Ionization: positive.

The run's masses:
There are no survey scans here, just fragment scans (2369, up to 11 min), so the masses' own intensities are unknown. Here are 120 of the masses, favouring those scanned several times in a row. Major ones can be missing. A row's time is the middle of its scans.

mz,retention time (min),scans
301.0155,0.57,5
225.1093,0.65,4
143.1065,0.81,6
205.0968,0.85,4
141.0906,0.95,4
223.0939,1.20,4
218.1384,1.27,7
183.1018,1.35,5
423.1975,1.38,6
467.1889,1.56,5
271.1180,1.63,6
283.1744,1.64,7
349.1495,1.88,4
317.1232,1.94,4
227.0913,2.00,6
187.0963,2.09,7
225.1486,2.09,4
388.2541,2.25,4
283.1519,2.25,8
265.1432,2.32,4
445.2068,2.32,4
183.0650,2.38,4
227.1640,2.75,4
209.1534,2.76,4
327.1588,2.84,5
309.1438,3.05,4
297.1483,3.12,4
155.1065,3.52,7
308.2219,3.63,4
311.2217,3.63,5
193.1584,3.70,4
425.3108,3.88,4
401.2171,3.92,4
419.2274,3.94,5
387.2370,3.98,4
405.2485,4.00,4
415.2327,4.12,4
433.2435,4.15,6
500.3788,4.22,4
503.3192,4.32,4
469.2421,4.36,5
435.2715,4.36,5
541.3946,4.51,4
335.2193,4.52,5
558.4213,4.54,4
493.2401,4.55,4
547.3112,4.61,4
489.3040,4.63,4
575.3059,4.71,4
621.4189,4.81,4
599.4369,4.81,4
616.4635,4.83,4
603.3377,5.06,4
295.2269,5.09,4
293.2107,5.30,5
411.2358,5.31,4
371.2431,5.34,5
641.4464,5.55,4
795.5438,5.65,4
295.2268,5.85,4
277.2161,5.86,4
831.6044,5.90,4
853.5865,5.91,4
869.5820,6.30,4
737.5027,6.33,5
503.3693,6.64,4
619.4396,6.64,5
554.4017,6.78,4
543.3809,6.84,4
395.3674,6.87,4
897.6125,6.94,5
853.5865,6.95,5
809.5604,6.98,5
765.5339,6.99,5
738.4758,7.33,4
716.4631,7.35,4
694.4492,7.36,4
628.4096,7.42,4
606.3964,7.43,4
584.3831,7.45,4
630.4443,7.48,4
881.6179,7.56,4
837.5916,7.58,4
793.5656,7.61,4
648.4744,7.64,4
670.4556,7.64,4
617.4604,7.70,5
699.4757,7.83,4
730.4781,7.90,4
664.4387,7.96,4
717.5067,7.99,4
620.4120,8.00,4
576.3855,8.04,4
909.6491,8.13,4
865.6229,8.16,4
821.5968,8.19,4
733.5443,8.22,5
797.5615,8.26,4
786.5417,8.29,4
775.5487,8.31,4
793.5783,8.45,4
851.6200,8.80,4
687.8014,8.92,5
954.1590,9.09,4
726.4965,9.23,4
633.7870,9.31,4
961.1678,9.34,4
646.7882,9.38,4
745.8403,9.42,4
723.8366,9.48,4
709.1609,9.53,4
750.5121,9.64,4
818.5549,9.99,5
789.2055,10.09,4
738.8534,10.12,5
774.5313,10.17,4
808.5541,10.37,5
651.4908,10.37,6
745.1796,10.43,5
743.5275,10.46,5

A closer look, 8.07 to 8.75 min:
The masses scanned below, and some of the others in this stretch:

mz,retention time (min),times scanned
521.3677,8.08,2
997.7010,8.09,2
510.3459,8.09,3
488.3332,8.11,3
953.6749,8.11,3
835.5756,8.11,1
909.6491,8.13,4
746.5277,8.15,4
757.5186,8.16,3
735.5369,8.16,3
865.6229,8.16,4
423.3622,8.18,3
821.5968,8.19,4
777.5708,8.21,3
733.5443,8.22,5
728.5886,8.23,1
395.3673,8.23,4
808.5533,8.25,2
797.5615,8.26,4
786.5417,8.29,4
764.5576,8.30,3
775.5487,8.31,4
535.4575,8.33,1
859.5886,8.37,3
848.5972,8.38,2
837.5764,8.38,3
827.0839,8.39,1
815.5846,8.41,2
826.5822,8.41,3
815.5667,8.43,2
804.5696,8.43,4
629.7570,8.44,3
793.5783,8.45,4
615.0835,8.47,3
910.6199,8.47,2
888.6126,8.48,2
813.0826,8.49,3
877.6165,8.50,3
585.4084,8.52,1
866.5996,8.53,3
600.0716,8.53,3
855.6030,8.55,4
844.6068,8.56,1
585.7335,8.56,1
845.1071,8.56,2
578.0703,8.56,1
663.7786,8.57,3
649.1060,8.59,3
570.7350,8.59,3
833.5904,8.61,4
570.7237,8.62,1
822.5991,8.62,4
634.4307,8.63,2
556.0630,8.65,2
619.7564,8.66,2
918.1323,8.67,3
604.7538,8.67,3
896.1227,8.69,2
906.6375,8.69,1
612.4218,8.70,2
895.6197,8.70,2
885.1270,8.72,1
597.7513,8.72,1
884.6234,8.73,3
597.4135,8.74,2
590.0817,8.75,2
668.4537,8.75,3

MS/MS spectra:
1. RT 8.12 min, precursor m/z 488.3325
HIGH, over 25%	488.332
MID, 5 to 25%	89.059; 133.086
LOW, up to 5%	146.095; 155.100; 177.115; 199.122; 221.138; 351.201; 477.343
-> Small ions: 133.086 C6H13O3+, 89.059 C4H9O2+.

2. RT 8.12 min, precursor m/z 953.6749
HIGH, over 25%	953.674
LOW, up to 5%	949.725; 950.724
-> Best ion formula, uncertain: C48H98NaO16+. This ion alone may not settle the call.

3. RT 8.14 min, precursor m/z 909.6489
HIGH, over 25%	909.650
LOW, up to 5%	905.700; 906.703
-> Best ion formula, uncertain: C46H94NaO15+. This ion alone may not settle the call.

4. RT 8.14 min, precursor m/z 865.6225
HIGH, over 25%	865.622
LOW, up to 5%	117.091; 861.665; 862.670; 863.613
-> Best ion formula, uncertain: C44H90NaO14+. This ion alone may not settle the call.

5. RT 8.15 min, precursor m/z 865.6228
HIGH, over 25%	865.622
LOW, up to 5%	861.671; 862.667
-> Best ion formula, uncertain: C44H90NaO14+. This ion alone may not settle the call.

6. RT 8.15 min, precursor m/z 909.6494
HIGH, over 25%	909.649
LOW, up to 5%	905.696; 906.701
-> Best ion formula, uncertain: C46H94NaO15+. This ion alone may not settle the call.

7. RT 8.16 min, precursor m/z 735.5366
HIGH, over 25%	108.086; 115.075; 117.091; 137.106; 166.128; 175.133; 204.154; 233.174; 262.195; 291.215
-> Small ions: 115.075 C6H11O2+.

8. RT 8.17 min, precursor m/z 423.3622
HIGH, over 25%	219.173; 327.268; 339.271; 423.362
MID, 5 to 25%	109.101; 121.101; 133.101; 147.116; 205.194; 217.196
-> C30H47O+; most likely C30H46O as [M+H]+. No structure assigned. Confidence 0.84.
Peaks: 109.101 C8H13+ | 121.101 C9H13+ | 133.101 C10H13+ | 147.116 C11H15+ | 205.194 C15H25+ | 219.173 C15H23O+ | 327.268 C23H35O+ | 423.362 C30H47O+ (precursor)

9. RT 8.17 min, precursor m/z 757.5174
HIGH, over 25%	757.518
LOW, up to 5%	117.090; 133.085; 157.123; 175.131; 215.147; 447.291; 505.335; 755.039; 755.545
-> Small ions: 157.123 C9H17O2+.

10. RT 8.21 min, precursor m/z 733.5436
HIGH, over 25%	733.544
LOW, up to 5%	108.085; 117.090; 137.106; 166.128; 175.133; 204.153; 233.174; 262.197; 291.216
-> Tentatively CCCCCCCCCCCCCCCCCCOCCOCCOCCOCCOCCOCCOCCOCCOCCOCCO or a related isomer (C38H78O11, [M+Na]+). This ion alone may not settle the call. Confidence 0.51.
Peaks: 117.090 C6H13O2+ | 175.133 C9H19O3+ | 233.174 C12H25O4+ | 291.216 C15H31O5+ | 733.544 C38H78NaO11+ (precursor)

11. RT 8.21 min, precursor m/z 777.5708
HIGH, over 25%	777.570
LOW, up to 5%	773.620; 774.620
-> The ion is C40H82NaO12+. This ion alone may not settle the call.

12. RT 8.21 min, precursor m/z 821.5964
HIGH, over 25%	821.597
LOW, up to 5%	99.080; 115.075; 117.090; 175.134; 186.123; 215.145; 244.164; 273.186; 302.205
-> Best ion formula, uncertain: C42H86NaO13+. This ion alone may not settle the call.

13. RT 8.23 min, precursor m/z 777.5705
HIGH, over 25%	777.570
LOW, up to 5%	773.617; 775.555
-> Best ion formula, uncertain: C40H82NaO12+. This ion alone may not settle the call.

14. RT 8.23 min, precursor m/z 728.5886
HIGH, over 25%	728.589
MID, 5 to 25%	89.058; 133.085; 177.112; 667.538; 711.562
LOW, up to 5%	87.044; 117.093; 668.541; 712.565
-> Comes out with scan 10, and the two masses fit one molecule, C38H78O11, as [M+Na]+ there and [M+NH4]+ here. Tentatively CCCCCCCCCCCCCCCCCCOCCOCCOCCOCCOCCOCCOCCOCCOCCOCCO or a related isomer (C38H78O11, [M+NH4]+).

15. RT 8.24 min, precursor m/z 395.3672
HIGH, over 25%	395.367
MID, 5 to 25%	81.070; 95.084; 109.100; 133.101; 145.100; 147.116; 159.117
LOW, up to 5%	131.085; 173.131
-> Best ion formula, uncertain: C29H47+. Confidence 0.88. Likely class: Steroids and steroid derivatives.
Peaks: 81.070 C6H9+ | 109.100 C8H13+ | 131.085 C10H11+ | 133.101 C10H13+ | 145.100 C11H13+ | 147.116 C11H15+ | 159.117 C12H15+ | 395.367 C29H47+ (precursor)
Ranked candidates: Ikshusterol, CCC(CCC(C)C1CCC2C3C(O)C=C4CC(O)CCC4(C)C3CCC12C)C(C)C as [M+H-2H2O]+: 19% | Stigmast-4-ene-3,6-diol, CCC(CCC(C)C1CCC2C3CC(O)C4=CC(O)CCC4(C)C3CCC12C)C(C)C as [M+H-2H2O]+: 4% | CCC(CCC(C)C1CCC2C3C=CC4=CC=CCC4(C)C3CCC12C)C(C)C as [M+H]+: 4% | other: 73%

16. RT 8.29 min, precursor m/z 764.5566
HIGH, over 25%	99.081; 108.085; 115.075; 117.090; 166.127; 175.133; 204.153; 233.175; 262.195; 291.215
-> A weak lead: PC O-36:6, C44H78NO7P, [M+H]+. A better scan would help confirm this. Confidence 0.69.
Peaks: 99.081 C6H11O+ | 115.075 C6H11O2+ | 175.133 C9H19O3+ | 233.175 C12H25O4+

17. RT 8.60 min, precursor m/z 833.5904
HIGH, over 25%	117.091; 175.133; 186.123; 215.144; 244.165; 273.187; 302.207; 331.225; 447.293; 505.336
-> Small ions: 117.091 C6H13O2+.

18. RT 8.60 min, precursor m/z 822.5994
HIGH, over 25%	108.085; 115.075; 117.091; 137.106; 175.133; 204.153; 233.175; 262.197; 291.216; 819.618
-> Best ion formula, uncertain: C47H85NO8P+.
Peaks: 115.075 C6H11O2+ | 117.091 C6H13O2+ | 175.133 C9H19O3+ | 233.175 C12H25O4+ | 291.216 C15H31O5+

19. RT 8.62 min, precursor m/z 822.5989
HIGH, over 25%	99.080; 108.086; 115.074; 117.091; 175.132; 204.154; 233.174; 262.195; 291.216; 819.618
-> Best ion formula, uncertain: C47H85NO8P+.
Peaks: 99.080 C6H11O+ | 115.074 C6H11O2+ | 117.091 C6H13O2+ | 175.132 C9H19O3+ | 233.174 C12H25O4+ | 291.216 C15H31O5+

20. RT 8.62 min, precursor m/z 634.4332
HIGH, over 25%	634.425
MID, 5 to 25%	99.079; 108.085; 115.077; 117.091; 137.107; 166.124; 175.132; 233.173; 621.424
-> Small ions: 137.107 C8H13N2+, 117.091 C6H13O2+.

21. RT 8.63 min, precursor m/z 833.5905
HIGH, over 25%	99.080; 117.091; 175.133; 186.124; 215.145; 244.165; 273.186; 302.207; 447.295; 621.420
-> Small ions: 117.091 C6H13O2+, 99.080 C6H11O+.

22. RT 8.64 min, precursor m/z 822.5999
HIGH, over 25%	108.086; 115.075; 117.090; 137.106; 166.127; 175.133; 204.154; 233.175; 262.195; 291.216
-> Best ion formula, uncertain: C47H85NO8P+.
Peaks: 115.075 C6H11O2+ | 117.090 C6H13O2+ | 175.133 C9H19O3+ | 233.175 C12H25O4+ | 291.216 C15H31O5+

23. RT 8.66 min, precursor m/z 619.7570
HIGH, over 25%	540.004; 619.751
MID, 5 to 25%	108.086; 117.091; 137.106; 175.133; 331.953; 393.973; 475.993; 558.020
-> Small ions: 117.091 C6H13O2+.

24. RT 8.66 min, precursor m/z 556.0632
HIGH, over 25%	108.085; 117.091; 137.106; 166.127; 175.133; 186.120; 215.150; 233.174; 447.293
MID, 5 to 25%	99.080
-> Small ions: 117.091 C6H13O2+.

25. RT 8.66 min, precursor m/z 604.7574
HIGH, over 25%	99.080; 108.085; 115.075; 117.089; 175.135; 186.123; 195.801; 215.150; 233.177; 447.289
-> Small ions: 99.080 C6H11O+.

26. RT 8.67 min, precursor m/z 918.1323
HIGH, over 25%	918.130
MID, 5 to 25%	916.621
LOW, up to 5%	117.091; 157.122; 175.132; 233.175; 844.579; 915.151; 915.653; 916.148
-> Small ions: 157.122 C9H17O2+.

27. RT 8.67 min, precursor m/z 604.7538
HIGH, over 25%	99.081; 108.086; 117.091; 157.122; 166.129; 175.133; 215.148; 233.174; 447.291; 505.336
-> Small ions: 117.091 C6H13O2+.

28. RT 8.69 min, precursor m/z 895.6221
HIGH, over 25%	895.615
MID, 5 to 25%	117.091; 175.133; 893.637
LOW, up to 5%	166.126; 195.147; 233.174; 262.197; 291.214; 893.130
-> Small ions: 117.091 C6H13O2+.

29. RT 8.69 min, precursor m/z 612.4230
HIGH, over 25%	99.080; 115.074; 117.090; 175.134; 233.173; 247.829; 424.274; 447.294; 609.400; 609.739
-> Unassigned.

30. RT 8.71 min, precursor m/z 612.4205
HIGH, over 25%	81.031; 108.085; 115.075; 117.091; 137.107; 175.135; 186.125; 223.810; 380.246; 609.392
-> Small ions: 137.107 C8H13N2+, 115.075 C6H11O2+.

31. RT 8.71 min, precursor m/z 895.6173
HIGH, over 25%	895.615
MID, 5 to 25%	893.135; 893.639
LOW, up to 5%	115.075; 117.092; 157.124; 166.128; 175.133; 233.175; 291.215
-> Small ions: 117.092 C6H13O2+, 115.075 C6H11O2+.

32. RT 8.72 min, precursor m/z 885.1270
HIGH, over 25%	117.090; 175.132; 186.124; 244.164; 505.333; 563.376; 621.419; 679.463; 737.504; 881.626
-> No annotation.

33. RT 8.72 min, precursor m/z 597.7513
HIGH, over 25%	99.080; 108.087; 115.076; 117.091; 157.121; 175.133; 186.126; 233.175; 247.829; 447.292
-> Small ions: 117.091 C6H13O2+, 115.076 C6H11O2+.

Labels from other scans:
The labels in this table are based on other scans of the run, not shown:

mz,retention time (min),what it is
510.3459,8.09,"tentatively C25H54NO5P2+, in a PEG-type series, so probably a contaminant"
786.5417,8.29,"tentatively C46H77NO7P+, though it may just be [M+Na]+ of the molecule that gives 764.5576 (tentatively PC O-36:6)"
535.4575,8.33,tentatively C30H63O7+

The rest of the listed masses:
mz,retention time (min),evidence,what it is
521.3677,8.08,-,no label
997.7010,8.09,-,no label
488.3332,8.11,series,"likely an ethoxylated polymer, one of a series 44.026 Da apart in neutral mass"
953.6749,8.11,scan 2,tentatively C48H98NaO16+
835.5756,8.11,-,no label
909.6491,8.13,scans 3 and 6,tentatively C46H94NaO15+
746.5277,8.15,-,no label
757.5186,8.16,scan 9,no label
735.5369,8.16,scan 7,no label
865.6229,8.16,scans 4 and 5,tentatively C44H90NaO14+
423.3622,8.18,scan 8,probably C30H46O [M+H]+
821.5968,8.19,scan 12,tentatively C42H86NaO13+
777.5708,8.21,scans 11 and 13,probably C40H82NaO12+
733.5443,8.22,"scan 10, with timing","probably [M+Na]+ of the molecule that gives 728.5886 (C38H78O11), usually a lab contaminant"
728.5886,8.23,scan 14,"tentatively CCCCCCCCCCCCCCCCCCOCCOCCOCCOCCOCCOCCOCCOCCOCCOCCO or an isomer, C38H78O11 [M+NH4]+, usually a lab contaminant"
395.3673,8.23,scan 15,tentatively C29H47+
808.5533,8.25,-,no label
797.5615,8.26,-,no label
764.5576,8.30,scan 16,"tentatively PC O-36:6, C44H78NO7P [M+H]+"
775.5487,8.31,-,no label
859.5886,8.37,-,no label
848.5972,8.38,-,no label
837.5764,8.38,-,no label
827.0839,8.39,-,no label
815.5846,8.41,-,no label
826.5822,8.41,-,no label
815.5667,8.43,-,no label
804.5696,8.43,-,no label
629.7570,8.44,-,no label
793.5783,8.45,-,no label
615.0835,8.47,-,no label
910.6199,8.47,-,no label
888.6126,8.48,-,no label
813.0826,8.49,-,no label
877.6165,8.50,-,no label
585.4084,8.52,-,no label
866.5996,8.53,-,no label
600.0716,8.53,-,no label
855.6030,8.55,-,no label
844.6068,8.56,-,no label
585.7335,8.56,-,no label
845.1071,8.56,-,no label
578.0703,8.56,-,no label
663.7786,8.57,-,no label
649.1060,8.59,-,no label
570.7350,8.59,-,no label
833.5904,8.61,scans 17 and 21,no label
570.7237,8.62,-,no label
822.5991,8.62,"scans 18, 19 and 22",tentatively C47H85NO8P+
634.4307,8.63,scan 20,no label
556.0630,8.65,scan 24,no label
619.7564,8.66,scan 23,no label
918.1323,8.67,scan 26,no label
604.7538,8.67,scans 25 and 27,no label
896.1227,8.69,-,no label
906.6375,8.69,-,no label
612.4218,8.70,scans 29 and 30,no label
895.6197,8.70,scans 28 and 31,no label
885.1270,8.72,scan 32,no label
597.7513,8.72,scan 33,no label
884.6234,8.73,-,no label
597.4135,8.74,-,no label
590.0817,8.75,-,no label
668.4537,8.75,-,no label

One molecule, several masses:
- At 8.23 min, 2 masses probably come from one molecule, tentatively CCCCCCCCCCCCCCCCCCOCCOCCOCCOCCOCCOCCOCCOCCOCCOCCO or an isomer (C38H78O11), usually a lab contaminant: 728.5886 [M+NH4]+ and 733.5443 [M+Na]+.